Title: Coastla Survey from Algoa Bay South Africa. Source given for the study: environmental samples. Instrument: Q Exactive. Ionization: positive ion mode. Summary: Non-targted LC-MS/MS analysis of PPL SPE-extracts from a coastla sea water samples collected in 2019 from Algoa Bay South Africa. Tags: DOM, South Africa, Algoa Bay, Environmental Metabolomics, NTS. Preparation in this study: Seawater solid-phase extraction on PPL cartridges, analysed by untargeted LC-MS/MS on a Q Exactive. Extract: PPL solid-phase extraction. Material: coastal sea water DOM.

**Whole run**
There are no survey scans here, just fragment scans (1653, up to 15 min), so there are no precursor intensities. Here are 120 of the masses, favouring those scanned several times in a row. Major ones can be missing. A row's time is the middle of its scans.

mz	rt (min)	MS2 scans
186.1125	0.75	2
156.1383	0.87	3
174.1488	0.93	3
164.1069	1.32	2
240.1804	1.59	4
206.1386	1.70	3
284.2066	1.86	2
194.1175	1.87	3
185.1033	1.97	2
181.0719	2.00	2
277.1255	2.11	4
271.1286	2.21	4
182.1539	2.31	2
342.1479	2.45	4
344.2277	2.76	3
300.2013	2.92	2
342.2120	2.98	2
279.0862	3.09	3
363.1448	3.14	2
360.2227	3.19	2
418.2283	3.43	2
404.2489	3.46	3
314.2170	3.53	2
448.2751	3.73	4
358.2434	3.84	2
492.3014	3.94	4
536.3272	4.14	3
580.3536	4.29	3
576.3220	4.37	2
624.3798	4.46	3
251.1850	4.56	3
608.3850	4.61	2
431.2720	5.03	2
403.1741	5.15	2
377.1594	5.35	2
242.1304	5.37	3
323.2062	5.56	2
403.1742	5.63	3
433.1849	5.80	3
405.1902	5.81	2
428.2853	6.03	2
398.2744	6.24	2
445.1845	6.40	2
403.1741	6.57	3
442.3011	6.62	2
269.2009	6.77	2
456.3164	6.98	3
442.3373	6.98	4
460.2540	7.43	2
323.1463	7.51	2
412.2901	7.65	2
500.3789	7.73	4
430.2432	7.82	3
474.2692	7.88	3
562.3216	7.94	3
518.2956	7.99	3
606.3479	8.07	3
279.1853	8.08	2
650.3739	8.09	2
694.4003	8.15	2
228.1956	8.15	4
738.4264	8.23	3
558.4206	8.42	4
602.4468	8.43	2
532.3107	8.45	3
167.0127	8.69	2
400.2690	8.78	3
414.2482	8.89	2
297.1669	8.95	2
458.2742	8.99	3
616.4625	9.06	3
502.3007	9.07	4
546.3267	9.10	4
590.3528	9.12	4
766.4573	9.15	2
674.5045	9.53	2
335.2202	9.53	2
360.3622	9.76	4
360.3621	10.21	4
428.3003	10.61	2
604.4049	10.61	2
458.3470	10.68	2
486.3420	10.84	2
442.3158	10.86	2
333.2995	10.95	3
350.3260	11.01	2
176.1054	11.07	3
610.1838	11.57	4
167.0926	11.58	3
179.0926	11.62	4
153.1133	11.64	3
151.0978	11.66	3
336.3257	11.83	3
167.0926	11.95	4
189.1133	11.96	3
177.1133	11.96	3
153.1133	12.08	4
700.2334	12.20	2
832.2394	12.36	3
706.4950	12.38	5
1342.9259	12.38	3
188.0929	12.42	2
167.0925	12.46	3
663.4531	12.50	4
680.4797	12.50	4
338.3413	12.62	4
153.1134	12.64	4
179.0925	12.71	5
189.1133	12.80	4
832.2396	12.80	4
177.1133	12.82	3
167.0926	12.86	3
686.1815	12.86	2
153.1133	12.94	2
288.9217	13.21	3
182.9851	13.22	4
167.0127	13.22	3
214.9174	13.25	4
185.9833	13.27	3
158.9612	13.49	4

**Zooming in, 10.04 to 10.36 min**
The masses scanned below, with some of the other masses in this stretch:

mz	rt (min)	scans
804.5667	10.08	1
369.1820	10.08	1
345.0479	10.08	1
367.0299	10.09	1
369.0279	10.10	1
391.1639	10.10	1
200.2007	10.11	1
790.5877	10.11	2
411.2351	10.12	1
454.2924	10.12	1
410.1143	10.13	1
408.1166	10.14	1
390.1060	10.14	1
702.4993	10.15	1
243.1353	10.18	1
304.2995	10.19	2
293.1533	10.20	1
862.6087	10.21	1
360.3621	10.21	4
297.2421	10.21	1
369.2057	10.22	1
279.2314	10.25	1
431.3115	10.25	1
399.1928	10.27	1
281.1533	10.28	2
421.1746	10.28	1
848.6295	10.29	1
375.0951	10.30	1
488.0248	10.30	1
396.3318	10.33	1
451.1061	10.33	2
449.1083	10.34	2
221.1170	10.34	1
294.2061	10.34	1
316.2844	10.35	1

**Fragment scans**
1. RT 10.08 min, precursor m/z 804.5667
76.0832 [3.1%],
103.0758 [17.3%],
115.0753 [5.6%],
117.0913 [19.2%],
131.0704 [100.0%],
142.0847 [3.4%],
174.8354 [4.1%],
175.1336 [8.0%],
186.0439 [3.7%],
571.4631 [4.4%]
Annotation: Ion C39H82NO15+, likely [M+NH4]+ of C39H78O15; structure open.
Assigned peaks: 175.1336 = C9H19O3+; 131.0704 = C6H11O3+; 117.0913 = C6H13O2+; 115.0753 = C6H11O2+; 103.0758 = C5H11O2+
Possible structures for C39H78O15 [M+NH4]+ (probability): CC(O)COC(C)COC(C)COC(C)COC(C)COC(C)COC(C)COC(C)COC(C)COC(C)COC(C)COC(C)COC(C)C(=O)O (in silico): 7%; CC(O)COC(C)COC(C)COC(C)COC(C)COC(C)COC(C)COC(C)COC(C)COC(C)COC(C)COC(C)COCCC(=O)O: 6%; other: 87%

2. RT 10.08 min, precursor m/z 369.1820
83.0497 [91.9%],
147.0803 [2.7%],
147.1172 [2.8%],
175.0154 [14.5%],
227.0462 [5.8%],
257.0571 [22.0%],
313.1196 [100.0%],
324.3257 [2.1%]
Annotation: Best ion formula, uncertain: C19H30O5P+.
Assigned peaks: 257.0571 = C11H14O5P+; 175.0154 = C6H8O4P+; 83.0497 = C5H7O+
Possible structures for C19H29O5P [M+H]+ (probability): CC(C)(C)c1ccc(OP2(=O)OCC3(COC3)CO2)c(C(C)(C)C)c1 (in silico): 14%; other: 86%

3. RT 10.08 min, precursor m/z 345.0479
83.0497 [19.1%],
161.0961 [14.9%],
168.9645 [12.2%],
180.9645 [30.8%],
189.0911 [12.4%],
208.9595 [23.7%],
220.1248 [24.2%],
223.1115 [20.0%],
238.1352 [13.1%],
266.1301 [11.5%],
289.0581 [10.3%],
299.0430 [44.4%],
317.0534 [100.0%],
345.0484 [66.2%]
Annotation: Best ion formula, uncertain: C18H18BrO2+.
Assigned peaks: 345.0484 = C18H18BrO2+ precursor; 317.0534 = C17H18BrO+; 299.0430 = C17H16Br+; 266.1301 = C18H18O2+•; 238.1352 = C17H18O+•; 223.1115 = C16H15O+; 220.1248 = C17H16+•; 208.9595 = C9H6BrO+; 189.0911 = C12H13O2+; 180.9645 = C8H6Br+; 168.9645 = C7H6Br+; 161.0961 = C11H13O+; 83.0497 = C5H7O+

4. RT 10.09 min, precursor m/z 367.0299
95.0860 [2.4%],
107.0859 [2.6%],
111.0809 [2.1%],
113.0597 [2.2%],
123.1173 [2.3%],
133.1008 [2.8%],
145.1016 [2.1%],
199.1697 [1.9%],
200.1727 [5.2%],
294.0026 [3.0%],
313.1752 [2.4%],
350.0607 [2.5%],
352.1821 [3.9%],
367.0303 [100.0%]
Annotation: Best ion formula, uncertain: C18H17BrNaO2+. Another ion of the same compound would help confirm this.
Assigned peaks: 367.0303 = C18H17BrNaO2+ precursor; 145.1016 = C11H13+; 133.1008 = C10H13+; 113.0597 = C6H9O2+; 111.0809 = C7H11O+; 107.0859 = C8H11+; 95.0860 = C7H11+

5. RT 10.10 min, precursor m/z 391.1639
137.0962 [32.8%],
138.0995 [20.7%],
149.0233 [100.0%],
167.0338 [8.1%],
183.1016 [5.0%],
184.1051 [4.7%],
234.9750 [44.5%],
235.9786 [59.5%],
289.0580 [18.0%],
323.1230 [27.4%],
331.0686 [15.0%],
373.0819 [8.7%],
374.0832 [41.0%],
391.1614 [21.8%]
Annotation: Fragments with one fitting formula: 149.0233 C8H5O3+, 137.0962 C9H13O+. Possible markers: 149.0233 (phthalate).

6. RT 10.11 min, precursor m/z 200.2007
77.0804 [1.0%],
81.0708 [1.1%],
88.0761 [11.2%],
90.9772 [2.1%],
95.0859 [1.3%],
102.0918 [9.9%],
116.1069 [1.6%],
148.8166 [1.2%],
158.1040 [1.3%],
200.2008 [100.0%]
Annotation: Ion C12H26NO+, likely [M+H]+ of C12H25NO; structure open.
Assigned peaks: 200.2008 = C12H26NO+ precursor; 116.1069 = C6H14NO+; 102.0918 = C5H12NO+; 95.0859 = C7H11+; 88.0761 = C4H10NO+; 81.0708 = C6H9+
Possible structures for C12H25NO [M+H]+ (probability): Dodecanamide, CCCCCCCCCCCC(N)=O: 44%; N,N-Dimethyldecanamide, CCCCCCCCCC(=O)N(C)C: 5%; other: 51%

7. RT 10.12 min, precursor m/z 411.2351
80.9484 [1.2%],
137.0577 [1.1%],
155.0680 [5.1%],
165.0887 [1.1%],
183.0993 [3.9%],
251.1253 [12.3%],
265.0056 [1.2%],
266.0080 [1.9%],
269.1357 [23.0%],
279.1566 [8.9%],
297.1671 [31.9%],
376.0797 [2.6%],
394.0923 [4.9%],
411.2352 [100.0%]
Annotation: Best ion formula, uncertain: C20H36NaO7+.
Assigned peaks: 411.2352 = C20H36NaO7+ precursor; 297.1671 = C14H26NaO5+; 279.1566 = C14H24NaO4+; 269.1357 = C12H22NaO5+; 251.1253 = C12H20NaO4+; 183.0993 = C8H16NaO3+; 155.0680 = C6H12NaO3+

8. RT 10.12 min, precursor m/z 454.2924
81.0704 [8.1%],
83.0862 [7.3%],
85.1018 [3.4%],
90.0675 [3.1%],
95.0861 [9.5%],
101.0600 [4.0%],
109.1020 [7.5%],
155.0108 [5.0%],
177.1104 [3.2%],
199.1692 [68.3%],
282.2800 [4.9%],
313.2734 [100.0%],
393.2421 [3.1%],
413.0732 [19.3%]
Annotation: lysophosphatidylethanolamine; LPE 16:0; C21H44NO7P; [M+H]+.
Assigned peaks: 282.2800 = C18H36NO+; 199.1692 = C12H23O2+; 155.0108 = C3H8O5P+; 109.1020 = C8H13+; 95.0861 = C7H11+; 83.0862 = C6H11+; 81.0704 = C6H9+

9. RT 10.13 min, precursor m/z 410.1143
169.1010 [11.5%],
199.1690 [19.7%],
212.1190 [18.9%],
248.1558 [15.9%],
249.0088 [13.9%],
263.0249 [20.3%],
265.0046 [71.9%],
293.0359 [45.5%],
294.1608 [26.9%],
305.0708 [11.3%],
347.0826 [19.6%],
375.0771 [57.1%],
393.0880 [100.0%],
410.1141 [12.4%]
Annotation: Mass differences fit NH3 to 393.0880, H2O + NH3 to 375.0771. Tentative formulas, best first: C19H21N3NaO4S+ 0.63. The first would be C19H21N3O4S as [M+Na]+. Under C19H21N3NaO4S+: assigned ions: 393.0880 C19H18N2NaO4S+, 347.0826 C18H16N2NaO2S+, 294.1608 C18H20N3O+, 293.0359 C14H10N2NaO2S+, 263.0249 C13H8N2NaOS+, 169.1010 C13H13+.

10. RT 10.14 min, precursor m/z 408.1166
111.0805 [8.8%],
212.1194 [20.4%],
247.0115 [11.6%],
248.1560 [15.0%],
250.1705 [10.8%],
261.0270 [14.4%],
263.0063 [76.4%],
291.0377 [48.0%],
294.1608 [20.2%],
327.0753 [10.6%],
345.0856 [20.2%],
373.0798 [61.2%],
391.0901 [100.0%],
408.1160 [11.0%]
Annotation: Likely metal adduct ion.

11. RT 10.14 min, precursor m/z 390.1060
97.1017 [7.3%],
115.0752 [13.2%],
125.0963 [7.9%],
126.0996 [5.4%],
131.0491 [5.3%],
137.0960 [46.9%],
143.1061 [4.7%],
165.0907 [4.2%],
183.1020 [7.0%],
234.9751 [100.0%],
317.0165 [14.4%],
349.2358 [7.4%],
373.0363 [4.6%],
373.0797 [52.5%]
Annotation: Mass differences fit NH3 to 373.0797. Tentative formulas, best first: C14H21N3O8P+ 0.75; C15H21ClN3O7+ 0.14. Under C14H21N3O8P+: assigned ions: 373.0797 C14H18N2O8P+, 234.9751 C5H4N2O7P+, 183.1020 C10H15O3+, 165.0907 C10H13O2+, 143.1061 C8H15O2+, 137.0960 C9H13O+, 131.0491 C9H7O+, 125.0963 C8H13O+, 115.0752 C6H11O2+, 97.1017 C7H13+.

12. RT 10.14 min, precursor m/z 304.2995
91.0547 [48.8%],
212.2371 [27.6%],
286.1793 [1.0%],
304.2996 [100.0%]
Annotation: The ion is C21H38N+. Class: Benzene and substituted derivatives.
Assigned peaks: 304.2996 = C21H38N+ precursor; 212.2371 = C14H30N+; 91.0547 = C7H7+

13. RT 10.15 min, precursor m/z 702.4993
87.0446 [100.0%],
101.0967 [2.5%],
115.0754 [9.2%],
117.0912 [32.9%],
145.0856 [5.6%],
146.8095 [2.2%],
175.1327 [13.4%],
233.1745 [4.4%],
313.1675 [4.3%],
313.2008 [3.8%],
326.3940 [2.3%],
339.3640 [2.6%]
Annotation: Best ion formula, uncertain: C34H72NO13+. This scan alone may not settle the call.
Assigned peaks: 233.1745 = C12H25O4+; 175.1327 = C9H19O3+; 145.0856 = C7H13O3+; 117.0912 = C6H13O2+; 115.0754 = C6H11O2+; 87.0446 = C4H7O2+

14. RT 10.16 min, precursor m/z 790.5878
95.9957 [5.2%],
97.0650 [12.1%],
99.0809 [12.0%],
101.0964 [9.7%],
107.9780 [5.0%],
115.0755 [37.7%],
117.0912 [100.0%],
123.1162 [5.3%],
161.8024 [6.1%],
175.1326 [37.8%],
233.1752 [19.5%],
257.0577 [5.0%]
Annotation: Likely CC(O)COC(C)COC(C)COC(C)COC(C)COC(C)COC(C)COC(C)COC(C)COC(C)COC(C)COC(C)COC(C)CO (C39H80O14, [M+NH4]+). Class: Organooxygen compounds.
Assigned peaks: 233.1752 = C12H25O4+; 175.1326 = C9H19O3+; 123.1162 = C9H15+; 117.0912 = C6H13O2+; 115.0755 = C6H11O2+; 101.0964 = C6H13O+; 99.0809 = C6H11O+; 97.0650 = C6H9O+
Possible structures for C39H80O14 [M+NH4]+ (probability): CC(O)COC(C)COC(C)COC(C)COC(C)COC(C)COC(C)COC(C)COC(C)COC(C)COC(C)COC(C)COC(C)CO: 75%; other: 25%

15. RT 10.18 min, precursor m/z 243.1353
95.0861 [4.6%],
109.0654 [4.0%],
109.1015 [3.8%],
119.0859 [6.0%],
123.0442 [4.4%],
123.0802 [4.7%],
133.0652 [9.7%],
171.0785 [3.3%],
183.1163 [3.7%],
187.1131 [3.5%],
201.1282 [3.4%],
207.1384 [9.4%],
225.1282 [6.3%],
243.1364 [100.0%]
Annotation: Best ion formula, uncertain: C14H20NaO2+.
Assigned peaks: 243.1364 = C14H20NaO2+ precursor; 207.1384 = C13H19O2+; 201.1282 = C14H17O+; 187.1131 = C13H15O+; 183.1163 = C14H15+; 171.0785 = C10H12NaO+; 133.0652 = C9H9O+; 123.0802 = C8H11O+; 123.0442 = C7H7O2+; 119.0859 = C9H11+; 109.1015 = C8H13+; 109.0654 = C7H9O+; 95.0861 = C7H11+

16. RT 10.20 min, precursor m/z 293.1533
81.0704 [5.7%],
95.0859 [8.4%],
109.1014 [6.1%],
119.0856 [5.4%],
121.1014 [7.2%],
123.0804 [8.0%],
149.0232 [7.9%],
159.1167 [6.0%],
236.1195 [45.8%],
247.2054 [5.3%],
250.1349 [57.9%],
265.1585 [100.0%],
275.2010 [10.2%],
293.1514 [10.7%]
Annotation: The ion is C20H21O2+.
Assigned peaks: 293.1514 = C20H21O2+ precursor; 265.1585 = C19H21O+; 250.1349 = C18H18O+•; 236.1195 = C17H16O+•; 159.1167 = C12H15+; 123.0804 = C8H11O+; 121.1014 = C9H13+; 119.0856 = C9H11+; 109.1014 = C8H13+; 95.0859 = C7H11+; 81.0704 = C6H9+

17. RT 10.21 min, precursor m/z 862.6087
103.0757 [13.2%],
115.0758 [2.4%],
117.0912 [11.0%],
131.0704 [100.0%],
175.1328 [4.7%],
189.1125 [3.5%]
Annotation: Best ion formula, uncertain: C42H88NO16+.
Assigned peaks: 175.1328 = C9H19O3+; 131.0704 = C6H11O3+; 117.0912 = C6H13O2+; 103.0757 = C5H11O2+
Possible structures for C42H84O16 [M+NH4]+ (probability): CC(O)COC(C)COC(C)COC(C)COC(C)COC(C)COC(C)COC(C)COC(C)COC(C)COC(C)COC(C)COC(C)COC(C)C(=O)O (in silico): 8%; CC(O)COC(C)COC(C)COC(C)COC(C)COC(C)COC(C)COC(C)COC(C)COC(C)COC(C)COC(C)COC(C)COCCC(=O)O: 5%; other: 87%

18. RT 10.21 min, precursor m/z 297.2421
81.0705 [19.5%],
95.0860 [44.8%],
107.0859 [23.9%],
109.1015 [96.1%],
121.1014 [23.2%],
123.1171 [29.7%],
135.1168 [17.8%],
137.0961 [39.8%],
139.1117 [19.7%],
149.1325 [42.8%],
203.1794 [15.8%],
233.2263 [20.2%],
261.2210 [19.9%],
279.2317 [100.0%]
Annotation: The ion is C18H33O3+.
Assigned peaks: 279.2317 = C18H31O2+; 261.2210 = C18H29O+; 233.2263 = C17H29+; 203.1794 = C15H23+; 149.1325 = C11H17+; 139.1117 = C9H15O+; 137.0961 = C9H13O+; 135.1168 = C10H15+; 123.1171 = C9H15+; 121.1014 = C9H13+; 109.1015 = C8H13+; 107.0859 = C8H11+; 95.0860 = C7H11+; 81.0705 = C6H9+

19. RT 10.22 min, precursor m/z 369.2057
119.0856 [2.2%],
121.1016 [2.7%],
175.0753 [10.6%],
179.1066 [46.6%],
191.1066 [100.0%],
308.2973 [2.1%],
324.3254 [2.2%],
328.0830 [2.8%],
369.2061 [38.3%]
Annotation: Ion C23H29O4+, likely [M+H]+ of C23H28O4; structure open.
Assigned peaks: 369.2061 = C23H29O4+ precursor; 191.1066 = C12H15O2+; 179.1066 = C11H15O2+; 175.0753 = C11H11O2+

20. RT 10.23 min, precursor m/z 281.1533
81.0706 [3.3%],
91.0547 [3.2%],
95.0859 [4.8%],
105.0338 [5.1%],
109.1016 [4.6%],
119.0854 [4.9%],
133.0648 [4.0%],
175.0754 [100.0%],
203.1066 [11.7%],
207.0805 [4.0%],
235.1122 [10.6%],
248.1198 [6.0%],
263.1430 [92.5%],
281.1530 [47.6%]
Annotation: Ion C19H21O2+, likely [M+H]+ of C19H20O2; structure open.
Assigned peaks: 281.1530 = C19H21O2+ precursor; 263.1430 = C19H19O+; 235.1122 = C17H15O+; 207.0805 = C15H11O+; 203.1066 = C13H15O2+; 175.0754 = C11H11O2+; 119.0854 = C9H11+; 109.1016 = C8H13+; 105.0338 = C7H5O+; 95.0859 = C7H11+

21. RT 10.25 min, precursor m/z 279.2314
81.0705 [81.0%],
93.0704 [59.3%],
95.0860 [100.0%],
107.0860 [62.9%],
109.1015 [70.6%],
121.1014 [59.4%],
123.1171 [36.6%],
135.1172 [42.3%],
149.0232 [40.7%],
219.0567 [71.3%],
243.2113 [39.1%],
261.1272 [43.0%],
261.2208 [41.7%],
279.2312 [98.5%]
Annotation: The ion is C18H31O2+.
Assigned peaks: 279.2312 = C18H31O2+ precursor; 243.2113 = C18H27+; 135.1172 = C10H15+; 123.1171 = C9H15+; 121.1014 = C9H13+; 109.1015 = C8H13+; 107.0860 = C8H11+; 95.0860 = C7H11+; 93.0704 = C7H9+; 81.0705 = C6H9+

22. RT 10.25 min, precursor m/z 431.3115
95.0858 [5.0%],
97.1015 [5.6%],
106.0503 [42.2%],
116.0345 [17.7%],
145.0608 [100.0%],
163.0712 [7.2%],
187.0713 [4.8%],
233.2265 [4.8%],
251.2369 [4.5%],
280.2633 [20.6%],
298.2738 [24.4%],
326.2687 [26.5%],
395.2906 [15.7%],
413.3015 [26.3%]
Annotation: Ion C22H43N2O6+, likely [M+H]+ of C22H42N2O6; structure open. Class: Carboxylic acids and derivatives.
Assigned peaks: 413.3015 = C22H41N2O5+; 395.2906 = C22H39N2O4+; 326.2687 = C19H36NO3+; 298.2738 = C18H36NO2+; 280.2633 = C18H34NO+; 251.2369 = C17H31O+; 233.2265 = C17H29+; 187.0713 = C7H11N2O4+; 163.0712 = C5H11N2O4+; 145.0608 = C5H9N2O3+; 116.0345 = C4H6NO3+; 106.0503 = C3H8NO3+; 97.1015 = C7H13+; 95.0858 = C7H11+

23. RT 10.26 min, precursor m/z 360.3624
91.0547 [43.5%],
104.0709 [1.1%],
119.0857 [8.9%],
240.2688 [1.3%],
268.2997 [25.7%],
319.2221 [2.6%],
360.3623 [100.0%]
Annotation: The ion is C25H46N+.
Assigned peaks: 360.3623 = C25H46N+ precursor; 268.2997 = C18H38N+; 119.0857 = C9H11+; 91.0547 = C7H7+

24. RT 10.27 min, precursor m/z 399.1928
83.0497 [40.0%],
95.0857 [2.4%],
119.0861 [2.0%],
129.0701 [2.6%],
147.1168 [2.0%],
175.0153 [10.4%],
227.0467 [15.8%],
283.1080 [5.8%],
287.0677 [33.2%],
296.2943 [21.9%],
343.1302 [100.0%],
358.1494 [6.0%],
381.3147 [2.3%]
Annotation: Best ion formula, uncertain: C22H32KO4+. Another ion of the same compound would help confirm this.

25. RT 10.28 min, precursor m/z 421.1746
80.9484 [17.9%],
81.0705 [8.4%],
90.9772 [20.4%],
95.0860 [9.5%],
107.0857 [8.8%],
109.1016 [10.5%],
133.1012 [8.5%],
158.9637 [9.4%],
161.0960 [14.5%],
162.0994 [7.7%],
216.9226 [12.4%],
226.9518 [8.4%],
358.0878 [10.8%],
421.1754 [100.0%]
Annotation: Fragments with one fitting formula: 161.0960 C11H13O+, 133.1012 C10H13+, 109.1016 C8H13+, 107.0857 C8H11+, 95.0860 C7H11+, 81.0705 C6H9+.

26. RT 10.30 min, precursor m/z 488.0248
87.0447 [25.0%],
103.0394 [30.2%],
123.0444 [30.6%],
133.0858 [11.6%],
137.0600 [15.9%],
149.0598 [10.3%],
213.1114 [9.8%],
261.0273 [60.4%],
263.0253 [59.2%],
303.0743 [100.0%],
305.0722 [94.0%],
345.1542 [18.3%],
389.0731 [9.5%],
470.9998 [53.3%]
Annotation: Mass differences fit NH3 to 470.9998. Fragments with one fitting formula: 137.0600 C8H9O2+, 133.0858 C6H13O3+, 123.0444 C7H7O2+, 103.0394 C4H7O3+, 87.0447 C4H7O2+. Tentative formulas, best first: C19H20BrN3NaO4S+ 0.28.

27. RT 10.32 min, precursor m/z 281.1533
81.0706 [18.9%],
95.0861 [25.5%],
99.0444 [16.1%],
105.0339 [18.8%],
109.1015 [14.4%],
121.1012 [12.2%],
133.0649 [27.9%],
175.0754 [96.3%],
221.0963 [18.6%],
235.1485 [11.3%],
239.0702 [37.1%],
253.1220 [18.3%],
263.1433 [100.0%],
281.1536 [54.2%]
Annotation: Ion C19H21O2+, likely [M+H]+ of C19H20O2; structure open.
Assigned peaks: 281.1536 = C19H21O2+ precursor; 263.1433 = C19H19O+; 253.1220 = C17H17O2+; 235.1485 = C18H19+; 221.0963 = C16H13O+; 175.0754 = C11H11O2+; 133.0649 = C9H9O+; 121.1012 = C9H13+; 109.1015 = C8H13+; 105.0339 = C7H5O+; 99.0444 = C5H7O2+; 95.0861 = C7H11+; 81.0706 = C6H9+

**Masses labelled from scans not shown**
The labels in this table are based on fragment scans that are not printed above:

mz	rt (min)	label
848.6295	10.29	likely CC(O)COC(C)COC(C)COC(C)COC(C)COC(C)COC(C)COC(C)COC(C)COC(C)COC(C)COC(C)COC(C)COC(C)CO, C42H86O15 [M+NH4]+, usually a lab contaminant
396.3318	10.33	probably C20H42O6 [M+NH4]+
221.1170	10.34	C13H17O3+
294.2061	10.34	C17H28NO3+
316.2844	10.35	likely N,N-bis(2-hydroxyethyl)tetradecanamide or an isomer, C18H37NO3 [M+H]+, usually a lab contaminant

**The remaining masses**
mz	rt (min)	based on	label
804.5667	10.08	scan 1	probably C39H78O15 [M+NH4]+
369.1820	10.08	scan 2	tentatively C19H30O5P+
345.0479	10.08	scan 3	tentatively C18H18BrO2+
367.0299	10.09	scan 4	tentatively C18H17BrNaO2+
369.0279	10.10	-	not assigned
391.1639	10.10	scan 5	not assigned
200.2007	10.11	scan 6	probably C12H25NO [M+H]+
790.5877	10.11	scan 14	likely CC(O)COC(C)COC(C)COC(C)COC(C)COC(C)COC(C)COC(C)COC(C)COC(C)COC(C)COC(C)COC(C)CO, C39H80O14 [M+NH4]+, usually a lab contaminant
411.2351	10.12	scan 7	tentatively C20H36NaO7+
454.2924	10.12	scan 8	LPE 16:0, C21H44NO7P [M+H]+
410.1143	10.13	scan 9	not assigned
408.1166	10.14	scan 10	probably a metal adduct ion
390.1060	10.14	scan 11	not assigned
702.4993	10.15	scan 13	tentatively C34H72NO13+
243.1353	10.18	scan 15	tentatively C14H20NaO2+
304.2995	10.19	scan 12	C21H38N+
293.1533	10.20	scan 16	C20H21O2+
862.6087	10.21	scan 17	tentatively C42H88NO16+
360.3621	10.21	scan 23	C25H46N+
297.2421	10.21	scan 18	C18H33O3+
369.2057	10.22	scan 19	probably C23H28O4 [M+H]+
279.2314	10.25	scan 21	C18H31O2+
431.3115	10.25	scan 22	probably C22H42N2O6 [M+H]+
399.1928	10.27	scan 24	tentatively C22H32KO4+
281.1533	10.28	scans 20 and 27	probably C19H20O2 [M+H]+
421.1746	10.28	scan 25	not assigned
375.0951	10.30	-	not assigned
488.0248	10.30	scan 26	not assigned
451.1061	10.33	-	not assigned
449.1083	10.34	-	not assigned